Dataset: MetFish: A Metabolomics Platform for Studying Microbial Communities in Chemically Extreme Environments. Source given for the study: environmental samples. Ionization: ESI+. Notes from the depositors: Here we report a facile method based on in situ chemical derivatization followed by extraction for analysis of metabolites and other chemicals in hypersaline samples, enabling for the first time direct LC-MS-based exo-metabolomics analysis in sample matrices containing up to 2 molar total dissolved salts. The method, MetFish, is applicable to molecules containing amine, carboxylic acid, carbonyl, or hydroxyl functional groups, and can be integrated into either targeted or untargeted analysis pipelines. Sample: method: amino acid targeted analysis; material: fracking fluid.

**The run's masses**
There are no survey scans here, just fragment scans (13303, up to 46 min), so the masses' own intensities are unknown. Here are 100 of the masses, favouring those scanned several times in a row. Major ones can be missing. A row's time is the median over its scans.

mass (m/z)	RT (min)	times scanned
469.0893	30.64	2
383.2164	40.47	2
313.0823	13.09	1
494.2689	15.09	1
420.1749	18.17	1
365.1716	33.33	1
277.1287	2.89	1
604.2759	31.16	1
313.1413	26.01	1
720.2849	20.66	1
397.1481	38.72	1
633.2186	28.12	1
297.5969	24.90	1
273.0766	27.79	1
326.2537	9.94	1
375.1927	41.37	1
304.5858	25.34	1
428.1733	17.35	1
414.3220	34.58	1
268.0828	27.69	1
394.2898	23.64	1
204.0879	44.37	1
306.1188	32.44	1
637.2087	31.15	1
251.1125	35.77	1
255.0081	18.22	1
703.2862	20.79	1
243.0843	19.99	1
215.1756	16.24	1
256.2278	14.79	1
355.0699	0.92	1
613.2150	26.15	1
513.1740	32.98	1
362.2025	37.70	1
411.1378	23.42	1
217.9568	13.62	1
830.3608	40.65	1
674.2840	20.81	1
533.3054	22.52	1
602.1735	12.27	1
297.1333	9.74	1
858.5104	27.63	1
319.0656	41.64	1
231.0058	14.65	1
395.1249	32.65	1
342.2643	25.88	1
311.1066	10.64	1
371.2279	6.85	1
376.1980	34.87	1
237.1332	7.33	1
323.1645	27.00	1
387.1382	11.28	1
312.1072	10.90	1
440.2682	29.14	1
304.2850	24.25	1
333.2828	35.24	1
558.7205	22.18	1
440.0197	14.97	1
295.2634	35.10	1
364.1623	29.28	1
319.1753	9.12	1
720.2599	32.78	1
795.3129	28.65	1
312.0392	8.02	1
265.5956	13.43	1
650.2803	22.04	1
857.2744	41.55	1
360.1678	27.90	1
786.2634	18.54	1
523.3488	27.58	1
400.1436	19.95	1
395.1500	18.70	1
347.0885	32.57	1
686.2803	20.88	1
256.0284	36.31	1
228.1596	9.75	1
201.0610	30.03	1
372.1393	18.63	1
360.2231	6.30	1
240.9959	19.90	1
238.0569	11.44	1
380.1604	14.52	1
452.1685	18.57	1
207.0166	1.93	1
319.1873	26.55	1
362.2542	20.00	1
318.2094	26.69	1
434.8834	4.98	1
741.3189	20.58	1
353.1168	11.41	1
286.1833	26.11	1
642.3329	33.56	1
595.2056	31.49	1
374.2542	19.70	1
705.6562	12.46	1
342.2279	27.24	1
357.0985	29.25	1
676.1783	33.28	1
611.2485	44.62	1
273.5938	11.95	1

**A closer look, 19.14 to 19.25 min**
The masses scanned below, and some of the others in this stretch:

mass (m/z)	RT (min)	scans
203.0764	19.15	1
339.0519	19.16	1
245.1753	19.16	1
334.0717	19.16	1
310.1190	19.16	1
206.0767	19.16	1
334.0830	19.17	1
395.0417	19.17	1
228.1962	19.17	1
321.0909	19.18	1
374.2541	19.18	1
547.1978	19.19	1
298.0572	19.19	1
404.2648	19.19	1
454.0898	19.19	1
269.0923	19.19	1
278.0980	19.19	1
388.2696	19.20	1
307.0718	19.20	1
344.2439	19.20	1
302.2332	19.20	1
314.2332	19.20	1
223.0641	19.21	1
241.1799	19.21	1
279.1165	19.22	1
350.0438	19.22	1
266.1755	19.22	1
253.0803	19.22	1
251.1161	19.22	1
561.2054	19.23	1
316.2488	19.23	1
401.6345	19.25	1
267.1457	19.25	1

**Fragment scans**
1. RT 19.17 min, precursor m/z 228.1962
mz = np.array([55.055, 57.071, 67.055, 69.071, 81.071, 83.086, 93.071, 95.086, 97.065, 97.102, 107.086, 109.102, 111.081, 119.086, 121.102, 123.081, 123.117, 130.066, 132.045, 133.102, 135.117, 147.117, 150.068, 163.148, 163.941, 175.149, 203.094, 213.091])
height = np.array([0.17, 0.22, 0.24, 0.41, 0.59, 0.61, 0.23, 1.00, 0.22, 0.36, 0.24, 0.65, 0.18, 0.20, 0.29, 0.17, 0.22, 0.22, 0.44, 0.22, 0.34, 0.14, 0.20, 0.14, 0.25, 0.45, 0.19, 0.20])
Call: Ion formula C13H26NO2+; adduct and structure open. Class: Fatty Acyls.
Peak formulas, by exact mass: 55.055 C4H7+ loss of C9H19NO2; 57.071 C4H9+ loss of C9H17NO2; 67.055 C5H7+ loss of C8H19NO2; 69.071 C5H9+ loss of C8H17NO2; 81.071 C6H9+ loss of C7H17NO2; 83.086 C6H11+ loss of C7H15NO2; 93.071 C7H9+; 95.086 C7H11+ loss of C6H15NO2; 97.065 C6H9O+ loss of C7H17NO; 97.102 C7H13+ loss of C6H13NO2; 107.086 C8H11+; 109.102 C8H13+ loss of C5H13NO2; 111.081 C7H11O+ loss of C6H15NO; 119.086 C9H11+; 121.102 C9H13+; 123.081 C8H11O+; 123.117 C9H15+ loss of C4H11NO2; 133.102 C10H13+; 135.117 C10H15+; 147.117 C11H15+; 163.148 C12H19+; 175.149 C13H19+ loss of 2 H2O + NH3

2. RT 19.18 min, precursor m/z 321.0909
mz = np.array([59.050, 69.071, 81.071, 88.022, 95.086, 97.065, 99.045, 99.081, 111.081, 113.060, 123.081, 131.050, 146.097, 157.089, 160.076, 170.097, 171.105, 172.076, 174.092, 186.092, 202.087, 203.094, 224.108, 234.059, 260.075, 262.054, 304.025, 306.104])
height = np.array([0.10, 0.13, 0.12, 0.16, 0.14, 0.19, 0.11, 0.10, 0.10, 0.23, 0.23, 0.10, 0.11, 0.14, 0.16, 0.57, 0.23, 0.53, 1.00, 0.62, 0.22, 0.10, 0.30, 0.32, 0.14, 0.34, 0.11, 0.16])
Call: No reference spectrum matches. Candidate ion formulas, none certain: C15H17N2O4S+ 0.79. Top candidate: [M+H]+ of C15H16N2O4S. Assuming C15H17N2O4S+: peaks explained: 262.054 C13H12NO3S+, 260.075 C14H14NO2S+, 234.059 C12H12NO2S+, 224.108 C15H14NO+, 202.087 C12H12NO2+, 186.092 C12H12NO+, 172.076 C11H10NO+, 160.076 C10H10NO+, 146.097 C10H12N+, 131.050 C9H7O+, 123.081 C8H11O+, 113.060 C6H9O2+, 111.081 C7H11O+, 99.081 C6H11O+, 99.045 C5H7O2+, 97.065 C6H9O+, 95.086 C7H11+, 88.022 C3H6NS+, 81.071 C6H9+, 69.071 C5H9+, 59.050 C3H7O+.

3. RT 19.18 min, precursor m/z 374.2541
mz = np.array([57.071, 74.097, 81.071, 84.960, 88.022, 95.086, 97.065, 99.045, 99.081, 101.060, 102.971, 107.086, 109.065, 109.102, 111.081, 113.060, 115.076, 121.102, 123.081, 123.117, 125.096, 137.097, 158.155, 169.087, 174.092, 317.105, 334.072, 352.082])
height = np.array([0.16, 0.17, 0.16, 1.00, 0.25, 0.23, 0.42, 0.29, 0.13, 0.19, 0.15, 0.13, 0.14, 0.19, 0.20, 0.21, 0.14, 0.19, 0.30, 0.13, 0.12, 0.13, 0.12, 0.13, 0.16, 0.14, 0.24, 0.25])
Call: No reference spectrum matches. No formula scored well. By mass alone: 158.155 C9H20NO+, 137.097 C9H13O+, 123.117 C9H15+, 123.081 C8H11O+, 121.102 C9H13+, 115.076 C6H11O2+, 113.060 C6H9O2+, 111.081 C7H11O+, 109.102 C8H13+, 109.065 C7H9O+, 107.086 C8H11+, 101.060 C5H9O2+, 99.081 C6H11O+, 99.045 C5H7O2+, 97.065 C6H9O+, 95.086 C7H11+, 81.071 C6H9+, 74.097 C4H12N+, 57.071 C4H9+.

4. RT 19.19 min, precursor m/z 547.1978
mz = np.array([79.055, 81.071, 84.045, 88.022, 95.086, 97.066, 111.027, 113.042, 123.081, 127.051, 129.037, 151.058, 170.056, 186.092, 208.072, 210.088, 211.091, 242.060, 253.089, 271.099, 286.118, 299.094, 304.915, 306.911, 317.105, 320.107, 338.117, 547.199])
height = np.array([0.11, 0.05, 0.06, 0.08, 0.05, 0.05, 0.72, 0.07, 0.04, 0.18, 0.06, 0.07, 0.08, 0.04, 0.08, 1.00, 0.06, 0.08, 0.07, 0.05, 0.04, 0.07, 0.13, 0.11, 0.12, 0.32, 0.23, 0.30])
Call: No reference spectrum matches. Candidate ion formulas, none certain: C24H31N6O7S+ 0.19. By mass alone: 170.056 C6H8N3O3+, 127.051 C5H7N2O2+, 84.045 C4H6NO+, 79.055 C6H7+.

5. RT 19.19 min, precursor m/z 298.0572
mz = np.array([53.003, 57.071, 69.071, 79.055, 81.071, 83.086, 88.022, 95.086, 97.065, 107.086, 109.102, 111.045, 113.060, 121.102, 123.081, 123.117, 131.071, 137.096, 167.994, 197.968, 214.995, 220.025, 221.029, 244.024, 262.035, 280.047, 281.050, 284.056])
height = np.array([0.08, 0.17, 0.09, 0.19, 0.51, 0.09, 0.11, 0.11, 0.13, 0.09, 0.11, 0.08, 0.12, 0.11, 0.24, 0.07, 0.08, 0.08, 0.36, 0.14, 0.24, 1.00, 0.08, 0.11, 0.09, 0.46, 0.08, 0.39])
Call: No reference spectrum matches. Candidate ion formulas, none certain: C12H12NO8+ 0.69; C13H16NO3S2+ 0.18. Top candidate: [M+H]+ of C12H11NO8. Assuming C12H12NO8+: fragment formulas: 280.047 C12H10NO7+, 262.035 C12H8NO6+, 220.025 C10H6NO5+, 113.060 C6H9O2+, 111.045 C6H7O2+, 97.065 C6H9O+, 81.071 C6H9+, 79.055 C6H7+, 53.003 C3HO+. Losses from the precursor: H2O to 280.047.

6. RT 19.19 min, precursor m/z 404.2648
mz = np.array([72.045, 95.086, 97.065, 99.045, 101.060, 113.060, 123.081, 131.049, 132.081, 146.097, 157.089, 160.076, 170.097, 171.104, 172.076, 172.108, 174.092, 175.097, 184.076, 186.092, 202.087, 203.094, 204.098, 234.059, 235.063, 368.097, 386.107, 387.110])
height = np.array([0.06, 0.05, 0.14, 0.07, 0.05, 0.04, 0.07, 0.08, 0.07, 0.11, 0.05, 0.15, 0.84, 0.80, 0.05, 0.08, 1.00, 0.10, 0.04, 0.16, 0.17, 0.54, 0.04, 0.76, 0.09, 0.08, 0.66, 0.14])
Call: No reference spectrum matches. Candidate ion formulas, none certain: C20H38NO7+ 0.54. Assuming C20H38NO7+: peaks explained: 202.087 C12H12NO2+, 186.092 C12H12NO+, 184.076 C12H10NO+, 172.076 C11H10NO+, 160.076 C10H10NO+, 131.049 C9H7O+, 123.081 C8H11O+, 113.060 C6H9O2+, 101.060 C5H9O2+, 99.045 C5H7O2+, 97.065 C6H9O+, 95.086 C7H11+.

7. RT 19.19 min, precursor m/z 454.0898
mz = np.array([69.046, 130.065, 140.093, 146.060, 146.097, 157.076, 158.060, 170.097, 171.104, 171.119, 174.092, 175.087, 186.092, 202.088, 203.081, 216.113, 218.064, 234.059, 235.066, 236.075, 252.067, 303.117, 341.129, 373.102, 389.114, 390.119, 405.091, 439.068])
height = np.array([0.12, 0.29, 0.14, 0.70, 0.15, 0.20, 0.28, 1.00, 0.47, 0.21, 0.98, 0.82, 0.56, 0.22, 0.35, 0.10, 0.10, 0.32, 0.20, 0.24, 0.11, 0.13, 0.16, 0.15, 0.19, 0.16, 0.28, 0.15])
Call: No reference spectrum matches. No formula scored well. By mass alone: 157.076 C10H9N2+, 146.097 C10H12N+, 130.065 C9H8N+, 69.046 C3H5N2+. Possible markers: 130.065 (indole methylene).

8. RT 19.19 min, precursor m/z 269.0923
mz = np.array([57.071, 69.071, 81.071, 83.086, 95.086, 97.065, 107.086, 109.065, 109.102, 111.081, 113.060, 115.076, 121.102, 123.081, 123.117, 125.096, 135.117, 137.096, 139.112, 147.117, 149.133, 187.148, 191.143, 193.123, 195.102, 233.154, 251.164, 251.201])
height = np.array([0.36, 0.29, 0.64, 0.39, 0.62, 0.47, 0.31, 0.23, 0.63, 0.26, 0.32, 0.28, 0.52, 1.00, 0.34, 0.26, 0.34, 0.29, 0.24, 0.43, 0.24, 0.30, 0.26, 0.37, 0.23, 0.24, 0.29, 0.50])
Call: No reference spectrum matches. Candidate ion formulas, none certain: C15H13N2O3+ 0.46. By mass alone: 149.133 C11H17+, 147.117 C11H15+, 135.117 C10H15+, 123.117 C9H15+, 123.081 C8H11O+, 121.102 C9H13+, 115.076 C6H11O2+, 113.060 C6H9O2+, 111.081 C7H11O+, 109.102 C8H13+, 109.065 C7H9O+, 107.086 C8H11+, 97.065 C6H9O+, 95.086 C7H11+, 83.086 C6H11+, 81.071 C6H9+, 69.071 C5H9+, 57.071 C4H9+.

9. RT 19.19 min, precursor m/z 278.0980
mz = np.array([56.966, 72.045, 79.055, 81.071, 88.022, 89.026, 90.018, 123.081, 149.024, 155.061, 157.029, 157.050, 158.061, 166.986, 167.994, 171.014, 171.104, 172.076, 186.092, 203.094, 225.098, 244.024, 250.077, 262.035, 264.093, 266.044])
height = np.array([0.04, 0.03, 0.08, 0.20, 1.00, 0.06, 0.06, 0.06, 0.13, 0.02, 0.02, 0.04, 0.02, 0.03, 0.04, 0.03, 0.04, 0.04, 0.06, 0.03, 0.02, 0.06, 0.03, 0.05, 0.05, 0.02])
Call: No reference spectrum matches. Candidate ion formulas, none certain: C11H21NO3PS+ 0.19. By mass alone: 123.081 C8H11O+, 81.071 C6H9+, 79.055 C6H7+.

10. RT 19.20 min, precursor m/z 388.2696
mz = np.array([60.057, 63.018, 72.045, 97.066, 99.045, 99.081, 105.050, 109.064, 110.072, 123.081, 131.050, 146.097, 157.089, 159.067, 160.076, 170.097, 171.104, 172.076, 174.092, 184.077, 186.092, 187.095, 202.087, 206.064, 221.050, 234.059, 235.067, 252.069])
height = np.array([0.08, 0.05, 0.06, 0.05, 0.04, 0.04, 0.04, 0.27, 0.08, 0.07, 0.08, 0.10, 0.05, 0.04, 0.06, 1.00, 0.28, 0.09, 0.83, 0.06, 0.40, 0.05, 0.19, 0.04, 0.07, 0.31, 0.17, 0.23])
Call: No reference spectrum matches. Candidate ion formulas, none certain: C20H38NO6+ 0.44. By mass alone: 146.097 C10H12N+, 123.081 C8H11O+, 110.072 C5H8N3+, 97.066 C6H9O+, 72.045 C3H6NO+.

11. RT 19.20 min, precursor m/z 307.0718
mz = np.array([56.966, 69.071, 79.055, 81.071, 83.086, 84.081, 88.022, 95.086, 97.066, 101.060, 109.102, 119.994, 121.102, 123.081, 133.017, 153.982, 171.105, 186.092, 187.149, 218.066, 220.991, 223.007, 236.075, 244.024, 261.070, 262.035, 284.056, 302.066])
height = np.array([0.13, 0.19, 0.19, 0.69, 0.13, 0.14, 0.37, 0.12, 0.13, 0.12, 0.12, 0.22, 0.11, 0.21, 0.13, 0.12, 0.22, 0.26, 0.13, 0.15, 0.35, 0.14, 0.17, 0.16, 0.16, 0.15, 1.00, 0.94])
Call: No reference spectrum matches. No formula scored well. By mass alone: 123.081 C8H11O+, 121.102 C9H13+, 109.102 C8H13+, 101.060 C5H9O2+, 97.066 C6H9O+, 95.086 C7H11+, 84.081 C5H10N+, 83.086 C6H11+, 81.071 C6H9+, 79.055 C6H7+, 69.071 C5H9+.

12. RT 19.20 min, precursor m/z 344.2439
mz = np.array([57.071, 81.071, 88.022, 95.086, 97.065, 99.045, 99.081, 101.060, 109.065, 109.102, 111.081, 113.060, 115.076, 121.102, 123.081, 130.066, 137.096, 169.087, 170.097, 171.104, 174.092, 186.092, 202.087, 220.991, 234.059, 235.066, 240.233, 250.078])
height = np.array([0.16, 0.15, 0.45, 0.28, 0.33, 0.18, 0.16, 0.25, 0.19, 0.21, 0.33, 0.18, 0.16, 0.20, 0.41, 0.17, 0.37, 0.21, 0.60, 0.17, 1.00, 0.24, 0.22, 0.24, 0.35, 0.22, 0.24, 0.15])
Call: Ion formula C18H34NO5+; adduct and structure open.
Peak formulas, by exact mass: 57.071 C4H9+; 81.071 C6H9+; 95.086 C7H11+; 97.065 C6H9O+; 99.045 C5H7O2+; 99.081 C6H11O+; 101.060 C5H9O2+; 109.065 C7H9O+; 109.102 C8H13+; 111.081 C7H11O+; 113.060 C6H9O2+; 115.076 C6H11O2+; 121.102 C9H13+; 123.081 C8H11O+; 137.096 C9H13O+; 169.087 C9H13O3+ loss of C9H21NO2; 186.092 C12H12NO+; 240.233 C15H30NO+ loss of C3H4O4

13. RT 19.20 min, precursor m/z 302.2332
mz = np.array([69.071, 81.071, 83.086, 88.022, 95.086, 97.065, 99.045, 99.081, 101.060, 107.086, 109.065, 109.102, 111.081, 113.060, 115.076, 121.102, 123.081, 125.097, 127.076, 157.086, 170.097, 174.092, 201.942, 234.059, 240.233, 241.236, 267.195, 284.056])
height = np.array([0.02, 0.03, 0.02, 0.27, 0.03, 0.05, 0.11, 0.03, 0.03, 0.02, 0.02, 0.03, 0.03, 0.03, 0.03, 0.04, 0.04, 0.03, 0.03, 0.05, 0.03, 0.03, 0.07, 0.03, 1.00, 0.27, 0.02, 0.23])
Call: Ion formula C16H32NO4+; adduct and structure open.
Peak formulas, by exact mass: 97.065 C6H9O+; 99.045 C5H7O2+; 123.081 C8H11O+; 157.086 C8H13O3+ loss of C8H19NO; 240.233 C15H30NO+ loss of CH2O3

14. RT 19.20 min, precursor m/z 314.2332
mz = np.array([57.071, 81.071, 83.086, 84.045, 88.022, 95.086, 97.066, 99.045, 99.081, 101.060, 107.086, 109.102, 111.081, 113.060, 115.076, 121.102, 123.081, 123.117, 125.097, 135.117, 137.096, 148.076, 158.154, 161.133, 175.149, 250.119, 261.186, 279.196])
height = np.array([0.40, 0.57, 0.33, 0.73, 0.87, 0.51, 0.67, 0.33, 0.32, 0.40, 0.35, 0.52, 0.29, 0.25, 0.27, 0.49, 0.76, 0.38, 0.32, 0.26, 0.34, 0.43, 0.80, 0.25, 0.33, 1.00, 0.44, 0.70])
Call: Best ion formula, uncertain: C17H32NO4+.
Peak formulas, by exact mass: 57.071 C4H9+; 81.071 C6H9+; 83.086 C6H11+; 95.086 C7H11+; 97.066 C6H9O+; 99.045 C5H7O2+; 99.081 C6H11O+; 101.060 C5H9O2+; 107.086 C8H11+; 109.102 C8H13+; 111.081 C7H11O+; 113.060 C6H9O2+; 115.076 C6H11O2+ loss of C11H21NO2; 121.102 C9H13+ loss of C8H19NO4; 123.081 C8H11O+ loss of C9H21NO3; 123.117 C9H15+ loss of C8H17NO4; 125.097 C8H13O+ loss of C9H19NO3; 135.117 C10H15+ loss of C7H17NO4; 137.096 C9H13O+ loss of C8H19NO3; 158.154 C9H20NO+ loss of C8H12O3; 161.133 C12H17+; 261.186 C17H25O2+ loss of 2 H2O + NH3

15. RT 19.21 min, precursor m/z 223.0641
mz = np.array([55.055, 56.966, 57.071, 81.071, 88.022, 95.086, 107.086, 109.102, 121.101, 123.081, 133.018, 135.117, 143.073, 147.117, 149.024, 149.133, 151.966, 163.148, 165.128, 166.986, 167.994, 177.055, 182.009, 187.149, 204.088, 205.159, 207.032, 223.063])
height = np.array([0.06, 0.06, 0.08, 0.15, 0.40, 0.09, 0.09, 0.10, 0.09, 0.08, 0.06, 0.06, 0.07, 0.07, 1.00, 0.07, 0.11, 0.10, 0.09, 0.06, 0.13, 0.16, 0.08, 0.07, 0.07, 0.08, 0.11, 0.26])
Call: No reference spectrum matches. No formula scored well. By mass alone: 107.086 C8H11+, 95.086 C7H11+, 81.071 C6H9+, 57.071 C4H9+, 55.055 C4H7+.

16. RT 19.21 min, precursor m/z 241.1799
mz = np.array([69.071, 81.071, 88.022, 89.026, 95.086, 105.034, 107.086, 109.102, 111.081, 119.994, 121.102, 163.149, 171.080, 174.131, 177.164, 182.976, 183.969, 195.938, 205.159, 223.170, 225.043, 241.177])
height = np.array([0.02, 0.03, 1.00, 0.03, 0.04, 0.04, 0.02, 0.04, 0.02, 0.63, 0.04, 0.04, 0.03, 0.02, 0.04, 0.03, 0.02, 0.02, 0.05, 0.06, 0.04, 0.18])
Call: Ion C14H25O3+, likely [M+H]+ of C14H24O3; structure open. Much of the strong signal is not assigned to this ion.

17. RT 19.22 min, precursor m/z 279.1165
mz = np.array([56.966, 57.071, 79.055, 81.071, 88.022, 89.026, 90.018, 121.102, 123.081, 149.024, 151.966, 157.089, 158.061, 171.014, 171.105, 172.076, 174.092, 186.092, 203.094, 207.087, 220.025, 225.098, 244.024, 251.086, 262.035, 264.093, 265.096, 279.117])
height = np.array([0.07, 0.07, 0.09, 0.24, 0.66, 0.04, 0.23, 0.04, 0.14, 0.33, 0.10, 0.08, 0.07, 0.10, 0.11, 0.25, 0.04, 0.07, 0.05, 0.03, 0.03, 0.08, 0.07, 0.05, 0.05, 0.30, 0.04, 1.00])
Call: Ion C14H19N2O2S+, likely [M+H]+ of C14H18N2O2S; structure open. Class: Naphthalenes. A better scan would help confirm this.
Peak formulas, by exact mass: 57.071 C4H9+; 79.055 C6H7+; 81.071 C6H9+ loss of C8H10N2O2S; 88.022 C3H6NS+ loss of C11H13NO2; 121.102 C9H13+ loss of C5H6N2O2S; 123.081 C8H11O+ loss of C6H8N2OS; 157.089 C11H11N+•; 158.061 C10H8NO+ loss of C4H11NOS; 172.076 C11H10NO+ loss of C3H9NOS; 186.092 C12H12NO+ loss of C2H7NOS; 251.086 C12H15N2O2S+ loss of C2H4; 264.093 C13H16N2O2S+•; 279.117 precursor
Ranked candidates for C14H18N2O2S [M+H]+: 5-(dimethylamino)-N,N-dimethylnaphthalene-1-sulfonamide, CN(C)c1cccc2c(S(=O)(=O)N(C)C)cccc12: 31%; 5-(dimethylamino)-N-ethylnaphthalene-1-sulfonamide, CCNS(=O)(=O)c1cccc2c(N(C)C)cccc12: 17%; none of these: 52%

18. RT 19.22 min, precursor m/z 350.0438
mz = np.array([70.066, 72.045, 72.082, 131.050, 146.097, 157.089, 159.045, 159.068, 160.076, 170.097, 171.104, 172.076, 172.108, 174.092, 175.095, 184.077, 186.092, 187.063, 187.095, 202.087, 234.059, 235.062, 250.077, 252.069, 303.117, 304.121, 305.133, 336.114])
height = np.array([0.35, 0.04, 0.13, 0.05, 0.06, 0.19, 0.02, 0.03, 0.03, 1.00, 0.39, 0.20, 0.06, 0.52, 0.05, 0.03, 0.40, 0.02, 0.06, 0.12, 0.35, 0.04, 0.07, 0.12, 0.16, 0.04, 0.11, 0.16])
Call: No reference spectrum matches. No formula scored well. By mass alone: 146.097 C10H12N+, 72.082 C4H10N+, 70.066 C4H8N+. Possible markers: 70.066 (proline immonium).

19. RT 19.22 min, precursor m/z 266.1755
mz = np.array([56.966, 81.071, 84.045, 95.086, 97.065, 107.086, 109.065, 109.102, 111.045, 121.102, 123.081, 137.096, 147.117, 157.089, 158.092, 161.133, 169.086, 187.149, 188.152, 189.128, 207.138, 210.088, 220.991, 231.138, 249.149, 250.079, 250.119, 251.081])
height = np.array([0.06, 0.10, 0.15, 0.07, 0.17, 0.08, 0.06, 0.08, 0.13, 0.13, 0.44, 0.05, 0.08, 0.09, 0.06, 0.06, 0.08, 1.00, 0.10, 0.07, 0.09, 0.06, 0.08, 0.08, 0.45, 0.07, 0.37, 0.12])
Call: Ion C15H24NO3+, likely [M+NH4]+ of C15H20O3; structure open.
Peak formulas, by exact mass: 81.071 C6H9+ loss of C9H15NO3; 95.086 C7H11+ loss of C8H13NO3; 97.065 C6H9O+ loss of C9H15NO2; 107.086 C8H11+ loss of C7H13NO3; 109.065 C7H9O+ loss of C8H15NO2; 109.102 C8H13+ loss of C7H11NO3; 111.045 C6H7O2+ loss of C9H17NO; 121.102 C9H13+ loss of C6H11NO3; 123.081 C8H11O+ loss of C7H13NO2; 137.096 C9H13O+ loss of C6H11NO2; 147.117 C11H15+ loss of C4H9NO3; 161.133 C12H17+ loss of C3H7NO3; 169.086 C9H13O3+ loss of C6H11N; 187.149 C14H19+ loss of CH5NO3; 189.128 C13H17O+ loss of C2H7NO2; 207.138 C13H19O2+ loss of C2H5NO; 231.138 C15H19O2+ loss of H2O + NH3; 249.149 C15H21O3+ loss of NH3
Ranked candidates for C15H20O3 [M+NH4]+: Atractylenolide III, C=C1CCCC2(C)CC3(O)OC(=O)C(C)=C3CC12: 16%; CC1=CC(=O)OC(C2=C(C)CC(=O)CC2(C)C)C1: 6%; none of these: 78%

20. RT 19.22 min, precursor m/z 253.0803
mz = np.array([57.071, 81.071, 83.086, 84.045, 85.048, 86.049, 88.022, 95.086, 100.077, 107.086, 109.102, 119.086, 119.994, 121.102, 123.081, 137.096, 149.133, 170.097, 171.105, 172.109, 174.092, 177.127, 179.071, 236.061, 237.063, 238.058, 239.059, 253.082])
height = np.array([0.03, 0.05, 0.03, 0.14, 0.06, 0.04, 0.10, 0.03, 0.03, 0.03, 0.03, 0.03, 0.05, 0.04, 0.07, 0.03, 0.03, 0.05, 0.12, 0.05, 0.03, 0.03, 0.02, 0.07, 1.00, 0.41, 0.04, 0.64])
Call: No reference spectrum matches. No formula scored well. By mass alone: 84.045 C4H6NO+.

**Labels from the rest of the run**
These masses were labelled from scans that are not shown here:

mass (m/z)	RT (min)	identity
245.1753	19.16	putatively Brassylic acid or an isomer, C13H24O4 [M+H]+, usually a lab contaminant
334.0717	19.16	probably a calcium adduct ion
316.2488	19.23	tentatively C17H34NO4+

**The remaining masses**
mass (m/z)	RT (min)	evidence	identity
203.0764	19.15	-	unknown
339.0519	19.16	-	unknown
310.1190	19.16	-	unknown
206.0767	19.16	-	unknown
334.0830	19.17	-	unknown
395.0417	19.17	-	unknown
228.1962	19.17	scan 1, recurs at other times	C13H26NO2+ (perhaps background, or a peak's tail)
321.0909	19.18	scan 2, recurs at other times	unknown (perhaps background, or a peak's tail)
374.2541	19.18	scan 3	unknown
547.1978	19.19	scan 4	unknown
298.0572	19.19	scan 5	unknown
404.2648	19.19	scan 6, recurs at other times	unknown (perhaps background, or a peak's tail)
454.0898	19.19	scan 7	unknown
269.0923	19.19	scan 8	unknown
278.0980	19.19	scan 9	unknown
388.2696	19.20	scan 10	unknown
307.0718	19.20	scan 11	unknown
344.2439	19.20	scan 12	C18H34NO5+
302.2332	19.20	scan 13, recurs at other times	C16H32NO4+ (perhaps background, or a peak's tail)
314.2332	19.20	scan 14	tentatively C17H32NO4+
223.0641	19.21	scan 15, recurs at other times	unknown (perhaps background, or a peak's tail)
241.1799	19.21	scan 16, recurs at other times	probably C14H24O3 [M+H]+ (the spectrum may be mixed) (perhaps background, or a peak's tail)
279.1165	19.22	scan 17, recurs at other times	probably C14H18N2O2S [M+H]+ (perhaps background, or a peak's tail)
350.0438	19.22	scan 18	unknown
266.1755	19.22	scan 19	probably C15H20O3 [M+NH4]+
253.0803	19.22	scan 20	unknown
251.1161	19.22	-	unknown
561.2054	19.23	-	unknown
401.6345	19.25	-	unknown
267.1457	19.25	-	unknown